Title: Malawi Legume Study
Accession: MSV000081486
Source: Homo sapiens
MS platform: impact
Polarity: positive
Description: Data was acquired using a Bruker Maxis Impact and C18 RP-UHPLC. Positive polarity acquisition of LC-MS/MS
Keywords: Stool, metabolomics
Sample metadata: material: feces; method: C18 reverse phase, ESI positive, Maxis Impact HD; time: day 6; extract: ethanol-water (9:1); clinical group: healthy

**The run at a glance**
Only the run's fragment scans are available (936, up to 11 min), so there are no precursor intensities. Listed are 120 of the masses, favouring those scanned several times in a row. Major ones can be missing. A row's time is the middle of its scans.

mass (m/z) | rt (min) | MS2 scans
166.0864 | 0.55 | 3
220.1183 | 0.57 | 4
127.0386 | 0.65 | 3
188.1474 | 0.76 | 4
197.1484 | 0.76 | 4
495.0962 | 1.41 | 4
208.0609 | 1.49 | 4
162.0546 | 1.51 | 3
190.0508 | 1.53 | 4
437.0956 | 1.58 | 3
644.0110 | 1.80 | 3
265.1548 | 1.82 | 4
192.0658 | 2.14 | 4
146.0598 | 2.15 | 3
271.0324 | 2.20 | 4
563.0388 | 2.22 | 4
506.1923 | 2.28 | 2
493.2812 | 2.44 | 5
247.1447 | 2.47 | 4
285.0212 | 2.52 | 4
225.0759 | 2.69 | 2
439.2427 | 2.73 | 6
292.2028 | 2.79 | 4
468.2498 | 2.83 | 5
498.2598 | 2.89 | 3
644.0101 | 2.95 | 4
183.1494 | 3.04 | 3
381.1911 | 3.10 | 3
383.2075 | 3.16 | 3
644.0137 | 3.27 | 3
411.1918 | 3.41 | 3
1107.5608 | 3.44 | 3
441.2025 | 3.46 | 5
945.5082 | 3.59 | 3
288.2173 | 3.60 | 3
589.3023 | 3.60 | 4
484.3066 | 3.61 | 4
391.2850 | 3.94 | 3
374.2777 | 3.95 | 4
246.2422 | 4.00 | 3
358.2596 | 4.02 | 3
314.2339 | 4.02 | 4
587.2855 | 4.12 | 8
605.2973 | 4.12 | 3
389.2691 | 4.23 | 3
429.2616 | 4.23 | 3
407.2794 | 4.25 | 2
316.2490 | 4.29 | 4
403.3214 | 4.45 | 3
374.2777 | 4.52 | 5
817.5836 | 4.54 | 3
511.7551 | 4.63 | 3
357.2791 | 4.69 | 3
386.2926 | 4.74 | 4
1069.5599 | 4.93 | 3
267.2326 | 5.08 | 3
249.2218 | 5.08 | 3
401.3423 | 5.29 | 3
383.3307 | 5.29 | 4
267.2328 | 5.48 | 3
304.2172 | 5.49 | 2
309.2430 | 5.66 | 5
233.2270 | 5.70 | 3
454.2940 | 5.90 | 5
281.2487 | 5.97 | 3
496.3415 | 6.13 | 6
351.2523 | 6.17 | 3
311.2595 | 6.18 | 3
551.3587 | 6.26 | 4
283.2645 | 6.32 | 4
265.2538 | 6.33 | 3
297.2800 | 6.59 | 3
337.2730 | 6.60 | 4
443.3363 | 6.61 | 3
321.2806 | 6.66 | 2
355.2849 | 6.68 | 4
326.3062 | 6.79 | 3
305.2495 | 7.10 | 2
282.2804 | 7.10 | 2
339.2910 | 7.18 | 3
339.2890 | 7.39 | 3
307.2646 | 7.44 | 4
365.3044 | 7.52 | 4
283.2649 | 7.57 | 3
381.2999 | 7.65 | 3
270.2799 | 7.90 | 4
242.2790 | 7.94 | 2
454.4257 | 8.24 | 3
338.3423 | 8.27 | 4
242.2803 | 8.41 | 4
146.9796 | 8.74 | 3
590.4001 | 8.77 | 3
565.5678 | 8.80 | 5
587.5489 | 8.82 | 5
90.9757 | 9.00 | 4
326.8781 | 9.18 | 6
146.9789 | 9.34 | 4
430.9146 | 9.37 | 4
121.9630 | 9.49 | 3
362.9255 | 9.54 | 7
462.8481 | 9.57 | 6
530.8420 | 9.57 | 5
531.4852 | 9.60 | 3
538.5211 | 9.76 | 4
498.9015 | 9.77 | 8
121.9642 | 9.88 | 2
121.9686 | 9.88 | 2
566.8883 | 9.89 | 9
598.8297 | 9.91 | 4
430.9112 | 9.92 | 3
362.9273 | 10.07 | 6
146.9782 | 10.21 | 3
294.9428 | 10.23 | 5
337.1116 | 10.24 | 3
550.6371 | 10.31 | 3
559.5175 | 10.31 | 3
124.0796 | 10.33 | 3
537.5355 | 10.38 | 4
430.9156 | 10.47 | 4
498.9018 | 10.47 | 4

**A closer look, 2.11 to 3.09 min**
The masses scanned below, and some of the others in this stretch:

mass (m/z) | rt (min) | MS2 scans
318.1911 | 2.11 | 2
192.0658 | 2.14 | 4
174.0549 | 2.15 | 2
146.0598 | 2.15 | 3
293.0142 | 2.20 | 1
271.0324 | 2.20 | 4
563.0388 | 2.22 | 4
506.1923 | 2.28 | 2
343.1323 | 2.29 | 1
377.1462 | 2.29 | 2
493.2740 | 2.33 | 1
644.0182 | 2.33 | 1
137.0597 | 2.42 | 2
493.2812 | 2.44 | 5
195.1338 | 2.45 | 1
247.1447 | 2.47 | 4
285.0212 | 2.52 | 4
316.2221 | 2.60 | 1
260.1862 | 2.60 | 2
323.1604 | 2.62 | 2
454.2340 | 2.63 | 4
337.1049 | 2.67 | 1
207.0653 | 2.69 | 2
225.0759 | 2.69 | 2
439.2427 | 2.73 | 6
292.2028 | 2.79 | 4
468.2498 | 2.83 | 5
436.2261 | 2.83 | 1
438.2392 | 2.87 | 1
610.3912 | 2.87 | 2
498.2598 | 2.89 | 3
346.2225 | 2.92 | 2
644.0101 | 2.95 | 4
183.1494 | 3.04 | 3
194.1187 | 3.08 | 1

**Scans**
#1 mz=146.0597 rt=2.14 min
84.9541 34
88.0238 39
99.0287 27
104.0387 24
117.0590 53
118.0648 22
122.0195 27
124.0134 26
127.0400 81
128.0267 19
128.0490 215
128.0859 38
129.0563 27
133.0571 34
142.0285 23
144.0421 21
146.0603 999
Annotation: Best ion formula, uncertain: C9H8NO+. Possibly formed in the source.

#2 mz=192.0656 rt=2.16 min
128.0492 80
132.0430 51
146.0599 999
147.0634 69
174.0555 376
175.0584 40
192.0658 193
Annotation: Likely (2-oxo-2,3-dihydro-1H-indol-3-yl)acetic acid, O=C(O)CC1C(O)=Nc2ccccc21 (C10H9NO3, [M+H]+). Estimated probability 0.78.
Possible structures for C10H9NO3 [M+H]+ (probability): 0.78 (2-oxo-2,3-dihydro-1H-indol-3-yl)acetic acid, O=C(O)CC1C(O)=Nc2ccccc21 | 0.03 4-hydroxy-1,2-dihydroquinoline-2-carboxylic acid, O=C(O)C1C=C(O)c2ccccc2N1 | 0.19 other
Assigned peaks: m/z 128.0492 C9H6N+ (CH2O2 + H2O lost) | m/z 146.0599 C9H8NO+ (CH2O2 lost) | m/z 174.0555 C10H8NO2+ (H2O lost) | m/z 192.0658 C10H10NO3+ precursor

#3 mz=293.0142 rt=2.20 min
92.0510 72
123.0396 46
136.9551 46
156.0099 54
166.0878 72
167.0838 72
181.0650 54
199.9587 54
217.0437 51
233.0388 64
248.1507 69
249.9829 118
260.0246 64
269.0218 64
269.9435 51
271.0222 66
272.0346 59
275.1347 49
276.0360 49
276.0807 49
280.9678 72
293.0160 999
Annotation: Best ion formula, uncertain: C9H10N4NaO2S2+. This scan alone may not settle the call.

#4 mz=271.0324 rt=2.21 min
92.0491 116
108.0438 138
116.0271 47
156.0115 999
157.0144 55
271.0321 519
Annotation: Putatively sulfamethizole (C9H10N4O2S2, [M+H]+): Cc1nnc(NS(=O)(=O)c2ccc(N)cc2)s1. Class: Benzenoids > Benzene and substituted derivatives.
Assigned peaks: m/z 92.0491 C6H6N+ from *c1ccc(N)cc1 | m/z 108.0438 C6H6NO+ | m/z 116.0271 C3H6N3S+ | m/z 156.0115 C6H6NO2S+ from *S(=O)(=O)c1ccc(N)cc1 | m/z 271.0321 C9H11N4O2S2+ precursor

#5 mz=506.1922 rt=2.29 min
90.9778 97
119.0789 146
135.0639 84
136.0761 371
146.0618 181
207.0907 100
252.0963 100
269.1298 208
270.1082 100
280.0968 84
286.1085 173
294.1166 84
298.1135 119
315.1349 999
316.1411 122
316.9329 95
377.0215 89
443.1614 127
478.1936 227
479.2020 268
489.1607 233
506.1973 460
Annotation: Best ion formula, uncertain: C27H28N3O7+. Estimated probability 0.55.
Assigned peaks: m/z 136.0761 C8H10NO+ | m/z 269.1298 C16H17N2O2+ | m/z 270.1082 C11H16N3O5+ | m/z 280.0968 C17H14NO3+ | m/z 286.1085 C16H16NO4+ | m/z 315.1349 C17H19N2O4+ | m/z 443.1614 C26H23N2O5+ (CH5NO2 lost) | m/z 506.1973 C27H28N3O7+ precursor

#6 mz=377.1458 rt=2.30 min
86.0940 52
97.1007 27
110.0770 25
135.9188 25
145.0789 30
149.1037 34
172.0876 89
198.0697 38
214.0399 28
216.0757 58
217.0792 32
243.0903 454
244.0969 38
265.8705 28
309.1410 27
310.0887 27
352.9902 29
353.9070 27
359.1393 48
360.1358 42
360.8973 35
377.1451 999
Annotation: [M+H]+ of C17H20N4O6; best candidate, uncertain: Riboflavin, Cc1cc2nc3c(=O)[nH]c(=O)nc-3n(CC(O)C(O)C(O)CO)c2cc1C. Estimated probability 0.56. Class: Pteridines and derivatives.
Possible structures for C17H20N4O6 [M+H]+ (probability): 0.56 Riboflavin, Cc1cc2nc3c(=O)[nH]c(=O)nc-3n(CC(O)C(O)C(O)CO)c2cc1C | 0.08 Cc1ccc2c(nc3c(=O)[nH]c(=O)nc-3n2CC(O)C(O)C(O)CO)c1C | 0.04 C=c1nc2c(c(=O)[nH]1)=Nc1cc(C)c(O)cc1N2CC(O)C(O)C(O)CO | 0.03 Cc1ccc2nc3c(=O)[nH]c(=O)nc-3n(CC(O)C(O)C(O)CO)c2c1C | 0.29 other
Assigned peaks: m/z 97.1007 C7H13+ | m/z 149.1037 C4H13N4O2+ | m/z 172.0876 C10H10N3+ | m/z 243.0903 C14H13NO3+• | m/z 244.0969 C14H14NO3+ | m/z 377.1451 C17H21N4O6+ precursor

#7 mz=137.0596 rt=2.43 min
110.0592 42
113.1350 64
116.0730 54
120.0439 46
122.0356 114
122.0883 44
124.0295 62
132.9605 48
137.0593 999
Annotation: Composition C8H9O2+; not identified further. This scan alone may not settle the call.

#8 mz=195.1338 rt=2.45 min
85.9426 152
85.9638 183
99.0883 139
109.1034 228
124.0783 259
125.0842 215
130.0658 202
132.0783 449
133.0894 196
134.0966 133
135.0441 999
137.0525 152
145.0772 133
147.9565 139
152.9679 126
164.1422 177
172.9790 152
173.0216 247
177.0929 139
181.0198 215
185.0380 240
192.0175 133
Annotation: No annotation.

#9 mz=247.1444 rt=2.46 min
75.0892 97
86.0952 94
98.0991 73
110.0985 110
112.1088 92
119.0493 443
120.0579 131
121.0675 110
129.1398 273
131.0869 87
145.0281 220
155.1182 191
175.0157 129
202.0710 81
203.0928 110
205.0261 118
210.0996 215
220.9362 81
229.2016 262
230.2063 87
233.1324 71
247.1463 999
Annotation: Fragments with one fitting formula: 155.1182 C8H15N2O+.

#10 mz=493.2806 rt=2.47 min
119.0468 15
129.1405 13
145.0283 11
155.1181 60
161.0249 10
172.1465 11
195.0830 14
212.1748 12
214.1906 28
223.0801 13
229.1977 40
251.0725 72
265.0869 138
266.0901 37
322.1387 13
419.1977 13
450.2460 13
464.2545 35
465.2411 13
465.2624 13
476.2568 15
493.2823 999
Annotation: Tentatively O=C1C2c3cc(ccc3OC2c2ccc(O)cc2)C2CC(O)=NCCCN1CCCCNCCCN2 or a related isomer (C28H36N4O4, [M+H]+). Estimated probability 0.51.
Possible structures for C28H36N4O4 [M+H]+ (probability): 0.35 O=C1C2c3cc(ccc3OC2c2ccc(O)cc2)C2CC(O)=NCCCN1CCCCNCCCN2 | 0.12 O=C1CC2NCCCNCCCCN(CCCN1)C(=O)C=Cc1ccc(O)c(c1)Oc1ccc2cc1 | 0.11 O=C1CC2NCCCNCCCCN(CCCN1)C(=O)C1c3c(cccc32)OC1c1ccc(O)cc1 | 0.06 O=C1CC2NCCCCNCCCN(CCCN1)C(=O)C1c3cc2ccc3OC1c1ccc(O)cc1 | 0.36 other
Assigned peaks: m/z 145.0283 C9H5O2+ | m/z 155.1181 C8H15N2O+ | m/z 265.0869 C17H13O3+ | m/z 419.1977 C25H27N2O4+ (C3H10N2 lost) | m/z 464.2545 C27H34N3O4+ (CH3N lost) | m/z 476.2568 C28H34N3O4+ (NH3 lost) | m/z 493.2823 C28H37N4O4+ precursor

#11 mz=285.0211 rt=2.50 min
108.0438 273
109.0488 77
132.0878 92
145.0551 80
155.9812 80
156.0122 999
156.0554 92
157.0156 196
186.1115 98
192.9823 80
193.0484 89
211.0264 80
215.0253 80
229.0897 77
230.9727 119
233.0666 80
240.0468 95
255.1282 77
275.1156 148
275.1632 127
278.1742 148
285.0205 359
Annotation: [M+H]+ of C10H9ClN4O2S; best candidate, uncertain: Sulfaclozine, Nc1ccc(S(=O)(=O)Nc2cncc(Cl)n2)cc1. Estimated probability 0.56. Class: Benzene and substituted derivatives.
Possible structures for C10H9ClN4O2S [M+H]+ (probability): 0.56 Sulfaclozine, Nc1ccc(S(=O)(=O)Nc2cncc(Cl)n2)cc1 | 0.36 Sulfachloropyridazine, Nc1ccc(S(=O)(=O)Nc2ccc(Cl)nn2)cc1 | 0.03 sulfachlorpyrazine, Nc1ccc(S(=O)(=O)Nc2cnc(Cl)cn2)cc1 | 0.05 other
Assigned peaks: m/z 108.0438 C6H6NO+ | m/z 156.0122 C6H6NO2S+ | m/z 156.0554 C9H6N3+ | m/z 211.0264 C9H8ClN2O2+ (CH2N2S lost) | m/z 285.0205 C10H10ClN4O2S+ precursor

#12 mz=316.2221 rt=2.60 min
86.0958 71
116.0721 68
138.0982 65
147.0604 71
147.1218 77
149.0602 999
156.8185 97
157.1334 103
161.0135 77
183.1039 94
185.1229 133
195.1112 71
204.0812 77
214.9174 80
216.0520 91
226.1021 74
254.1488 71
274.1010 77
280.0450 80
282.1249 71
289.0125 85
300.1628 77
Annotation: Ion C15H30N3O4+, likely [M+H]+ of C15H29N3O4; structure open. This scan alone may not settle the call. Estimated probability 0.85.
Possible structures for C15H29N3O4 [M+H]+ (probability): 0.10 Ala-Leu-Leu, CC(C)CC(NC(=O)C(CC(C)C)NC(=O)C(C)N)C(=O)O | 0.04 Ala-Leu-Ile, CCC(C)C(NC(=O)C(CC(C)C)NC(=O)C(C)N)C(=O)O | 0.03 Ala-Ile-Ile, CCC(C)C(NC(=O)C(NC(=O)C(C)N)C(C)CC)C(=O)O | 0.03 Ala-Ile-Leu, CCC(C)C(NC(=O)C(C)N)C(=O)NC(CC(C)C)C(=O)O | 0.80 other
Assigned peaks: m/z 86.0958 C5H12N+ | m/z 149.0602 C9H9O2+ | m/z 157.1334 C8H17N2O+

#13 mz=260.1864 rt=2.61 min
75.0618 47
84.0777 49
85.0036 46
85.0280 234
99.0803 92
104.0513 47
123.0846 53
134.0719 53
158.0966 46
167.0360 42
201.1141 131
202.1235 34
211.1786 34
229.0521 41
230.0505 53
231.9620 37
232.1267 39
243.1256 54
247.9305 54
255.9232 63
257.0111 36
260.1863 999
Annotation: Composition C13H26NO4+; not identified further.

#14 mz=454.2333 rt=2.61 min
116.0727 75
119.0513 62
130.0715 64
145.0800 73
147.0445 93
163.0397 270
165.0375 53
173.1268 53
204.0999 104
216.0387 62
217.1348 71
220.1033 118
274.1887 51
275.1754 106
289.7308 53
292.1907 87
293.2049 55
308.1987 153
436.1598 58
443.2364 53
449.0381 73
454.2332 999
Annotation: Best ion formula, uncertain: C25H32N3O5+.

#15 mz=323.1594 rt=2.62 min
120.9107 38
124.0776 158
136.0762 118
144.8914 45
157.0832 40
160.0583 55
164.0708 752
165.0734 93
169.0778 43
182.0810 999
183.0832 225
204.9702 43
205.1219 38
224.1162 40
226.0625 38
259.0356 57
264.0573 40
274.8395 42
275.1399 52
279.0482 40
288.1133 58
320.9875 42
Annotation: Best ion formula, uncertain: C16H23N2O5+. This scan alone may not settle the call. Estimated probability 0.77.
Assigned peaks: m/z 136.0762 C8H10NO+ | m/z 164.0708 C9H10NO2+ | m/z 182.0810 C9H12NO3+ | m/z 275.1399 C15H19N2O3+ (CH4O2 lost)

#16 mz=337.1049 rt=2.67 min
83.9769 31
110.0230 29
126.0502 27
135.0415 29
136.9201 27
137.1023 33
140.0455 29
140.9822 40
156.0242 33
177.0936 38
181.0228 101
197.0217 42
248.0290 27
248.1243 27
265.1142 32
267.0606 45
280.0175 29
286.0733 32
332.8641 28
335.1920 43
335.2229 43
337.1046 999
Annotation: Composition C18H18NaO5+; not identified further. This ion alone may not settle the call.

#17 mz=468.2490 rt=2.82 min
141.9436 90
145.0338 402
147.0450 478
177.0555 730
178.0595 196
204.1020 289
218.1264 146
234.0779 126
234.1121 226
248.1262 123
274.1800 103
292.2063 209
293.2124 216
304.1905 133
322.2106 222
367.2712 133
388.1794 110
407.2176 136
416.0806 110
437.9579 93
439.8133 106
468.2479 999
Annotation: Ion C26H34N3O5+, likely [M+H]+ of C26H33N3O5; structure open.

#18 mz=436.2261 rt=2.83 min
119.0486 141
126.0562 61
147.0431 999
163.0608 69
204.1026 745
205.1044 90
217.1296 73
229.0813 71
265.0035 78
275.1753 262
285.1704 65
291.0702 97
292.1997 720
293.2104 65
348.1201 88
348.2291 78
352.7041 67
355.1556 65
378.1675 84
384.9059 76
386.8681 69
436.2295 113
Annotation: Composition C25H30N3O4+; not identified further. This scan alone may not settle the call. Estimated probability 0.95.
Assigned peaks: m/z 119.0486 C8H7O+ | m/z 147.0431 C7H5N3O+• | m/z 204.1026 C12H14NO2+ | m/z 275.1753 C16H23N2O2+

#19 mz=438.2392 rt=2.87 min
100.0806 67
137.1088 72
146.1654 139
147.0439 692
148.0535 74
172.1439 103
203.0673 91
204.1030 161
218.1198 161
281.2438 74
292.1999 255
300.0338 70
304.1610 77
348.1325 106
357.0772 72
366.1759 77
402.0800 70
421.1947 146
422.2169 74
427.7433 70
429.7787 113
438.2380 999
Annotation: [M+H]+ of C25H31N3O4; best candidate, uncertain: Dicoumaroyl Spermidine, O=C(C=Cc1ccc(O)cc1)NCCCCNCCCNC(=O)C=Cc1ccc(O)cc1.

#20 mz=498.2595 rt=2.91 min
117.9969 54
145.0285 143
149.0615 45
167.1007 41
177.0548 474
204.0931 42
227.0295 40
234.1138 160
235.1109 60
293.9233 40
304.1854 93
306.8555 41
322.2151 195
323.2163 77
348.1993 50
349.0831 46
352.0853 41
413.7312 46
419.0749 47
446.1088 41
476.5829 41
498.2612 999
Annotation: [M+H]+ of C27H35N3O6; probably Di-feruloyl-spermidine, COc1cc(C=CC(=O)NCCCCNCCCNC(=O)C=Cc2ccc(O)c(OC)c2)ccc1O or a near isomer. Estimated probability 0.74.
Possible structures for C27H35N3O6 [M+H]+ (probability): 0.45 Di-feruloyl-spermidine, COc1cc(C=CC(=O)NCCCCNCCCNC(=O)C=Cc2ccc(O)c(OC)c2)ccc1O | 0.10 COc1cc(C=CC(=O)NCCCCN(CCCN)C(=O)C=Cc2ccc(O)c(OC)c2)ccc1O | 0.04 COc1cc(C=CC(=O)NCCCN(CCCCN)C(=O)C=Cc2ccc(O)c(OC)c2)ccc1O | 0.04 COc1cc(C=CC(=O)N(CCCCNCCCN)C(=O)C=Cc2ccc(O)c(OC)c2)ccc1O | 0.37 other
Assigned peaks: m/z 145.0285 C9H5O2+ | m/z 177.0548 C10H9O3+ | m/z 227.0295 C8H7N2O6+ | m/z 234.1138 C13H16NO3+ | m/z 235.1109 C15H13N3+• | m/z 322.2151 C19H30O4+• | m/z 498.2612 C27H36N3O6+ precursor

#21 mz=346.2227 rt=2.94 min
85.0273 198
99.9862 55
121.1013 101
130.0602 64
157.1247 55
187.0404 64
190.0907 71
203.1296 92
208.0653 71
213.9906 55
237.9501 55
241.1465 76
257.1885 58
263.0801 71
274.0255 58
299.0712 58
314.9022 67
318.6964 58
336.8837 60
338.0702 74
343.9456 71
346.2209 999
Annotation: Best ion formula, uncertain: C17H32NO6+. This scan alone may not settle the call.

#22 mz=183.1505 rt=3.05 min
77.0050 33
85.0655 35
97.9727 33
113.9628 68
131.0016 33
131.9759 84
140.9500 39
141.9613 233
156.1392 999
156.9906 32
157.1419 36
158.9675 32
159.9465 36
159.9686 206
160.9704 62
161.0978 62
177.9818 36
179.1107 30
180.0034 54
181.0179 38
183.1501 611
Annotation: Ion C10H19N2O+, likely [M+H]+ of C10H18N2O; structure open. Estimated probability 0.89.
Assigned peaks: m/z 156.1392 C9H18NO+ (HCN lost) | m/z 183.1501 C10H19N2O+ precursor

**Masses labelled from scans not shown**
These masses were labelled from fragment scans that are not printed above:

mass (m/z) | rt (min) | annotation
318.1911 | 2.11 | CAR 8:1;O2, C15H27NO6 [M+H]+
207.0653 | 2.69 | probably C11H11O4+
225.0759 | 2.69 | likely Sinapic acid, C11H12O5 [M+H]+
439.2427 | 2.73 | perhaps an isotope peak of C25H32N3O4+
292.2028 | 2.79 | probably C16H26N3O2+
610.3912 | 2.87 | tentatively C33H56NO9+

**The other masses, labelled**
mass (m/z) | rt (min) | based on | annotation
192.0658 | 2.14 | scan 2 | likely (2-oxo-2,3-dihydro-1H-indol-3-yl)acetic acid, C10H9NO3 [M+H]+
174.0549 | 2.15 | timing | probably [M+H-H2O]+ of the molecule that gives 192.0658 (likely (2-oxo-2,3-dihydro-1H-indol-3-yl)acetic acid)
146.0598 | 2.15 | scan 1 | tentatively C9H8NO+
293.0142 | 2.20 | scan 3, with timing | probably [M+Na]+ of the molecule that gives 271.0324 (putatively sulfamethizole), often an added standard
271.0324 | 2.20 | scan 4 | putatively sulfamethizole, C9H10N4O2S2 [M+H]+, often an added standard
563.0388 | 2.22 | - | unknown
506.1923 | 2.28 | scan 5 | tentatively C27H28N3O7+
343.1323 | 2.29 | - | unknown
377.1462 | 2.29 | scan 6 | tentatively Riboflavin, C17H20N4O6 [M+H]+
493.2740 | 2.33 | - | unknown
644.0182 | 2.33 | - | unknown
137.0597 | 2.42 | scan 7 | probably C8H9O2+
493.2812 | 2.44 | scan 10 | tentatively O=C1C2c3cc(ccc3OC2c2ccc(O)cc2)C2CC(O)=NCCCN1CCCCNCCCN2 or an isomer, C28H36N4O4 [M+H]+
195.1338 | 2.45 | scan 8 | unknown
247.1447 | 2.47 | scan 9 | unknown
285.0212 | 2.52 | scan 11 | tentatively Sulfaclozine, C10H9ClN4O2S [M+H]+, often an added standard
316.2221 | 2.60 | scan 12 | probably C15H29N3O4 [M+H]+
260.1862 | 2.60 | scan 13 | probably C13H26NO4+
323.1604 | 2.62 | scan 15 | tentatively C16H23N2O5+
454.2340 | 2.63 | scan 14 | tentatively C25H32N3O5+
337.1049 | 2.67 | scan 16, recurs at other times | probably C18H18NaO5+ (perhaps background, or a peak's tail)
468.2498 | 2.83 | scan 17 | probably C26H33N3O5 [M+H]+
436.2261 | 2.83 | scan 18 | probably C25H30N3O4+
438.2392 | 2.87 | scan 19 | tentatively Dicoumaroyl Spermidine, C25H31N3O4 [M+H]+
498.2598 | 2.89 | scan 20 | likely Di-feruloyl-spermidine or an isomer, C27H35N3O6 [M+H]+
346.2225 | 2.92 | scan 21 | tentatively C17H32NO6+
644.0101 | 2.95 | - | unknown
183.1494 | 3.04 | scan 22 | probably C10H18N2O [M+H]+
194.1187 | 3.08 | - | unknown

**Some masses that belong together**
- At 2.14 min, 2 masses probably come from one molecule, likely (2-oxo-2,3-dihydro-1H-indol-3-yl)acetic acid (C10H9NO3): 192.0658 [M+H]+ and 174.0549 [M+H-H2O]+.
- At 2.20 min, 2 masses probably come from one molecule, putatively sulfamethizole (C9H10N4O2S2), often an added standard: 271.0324 [M+H]+ and 293.0142 [M+Na]+.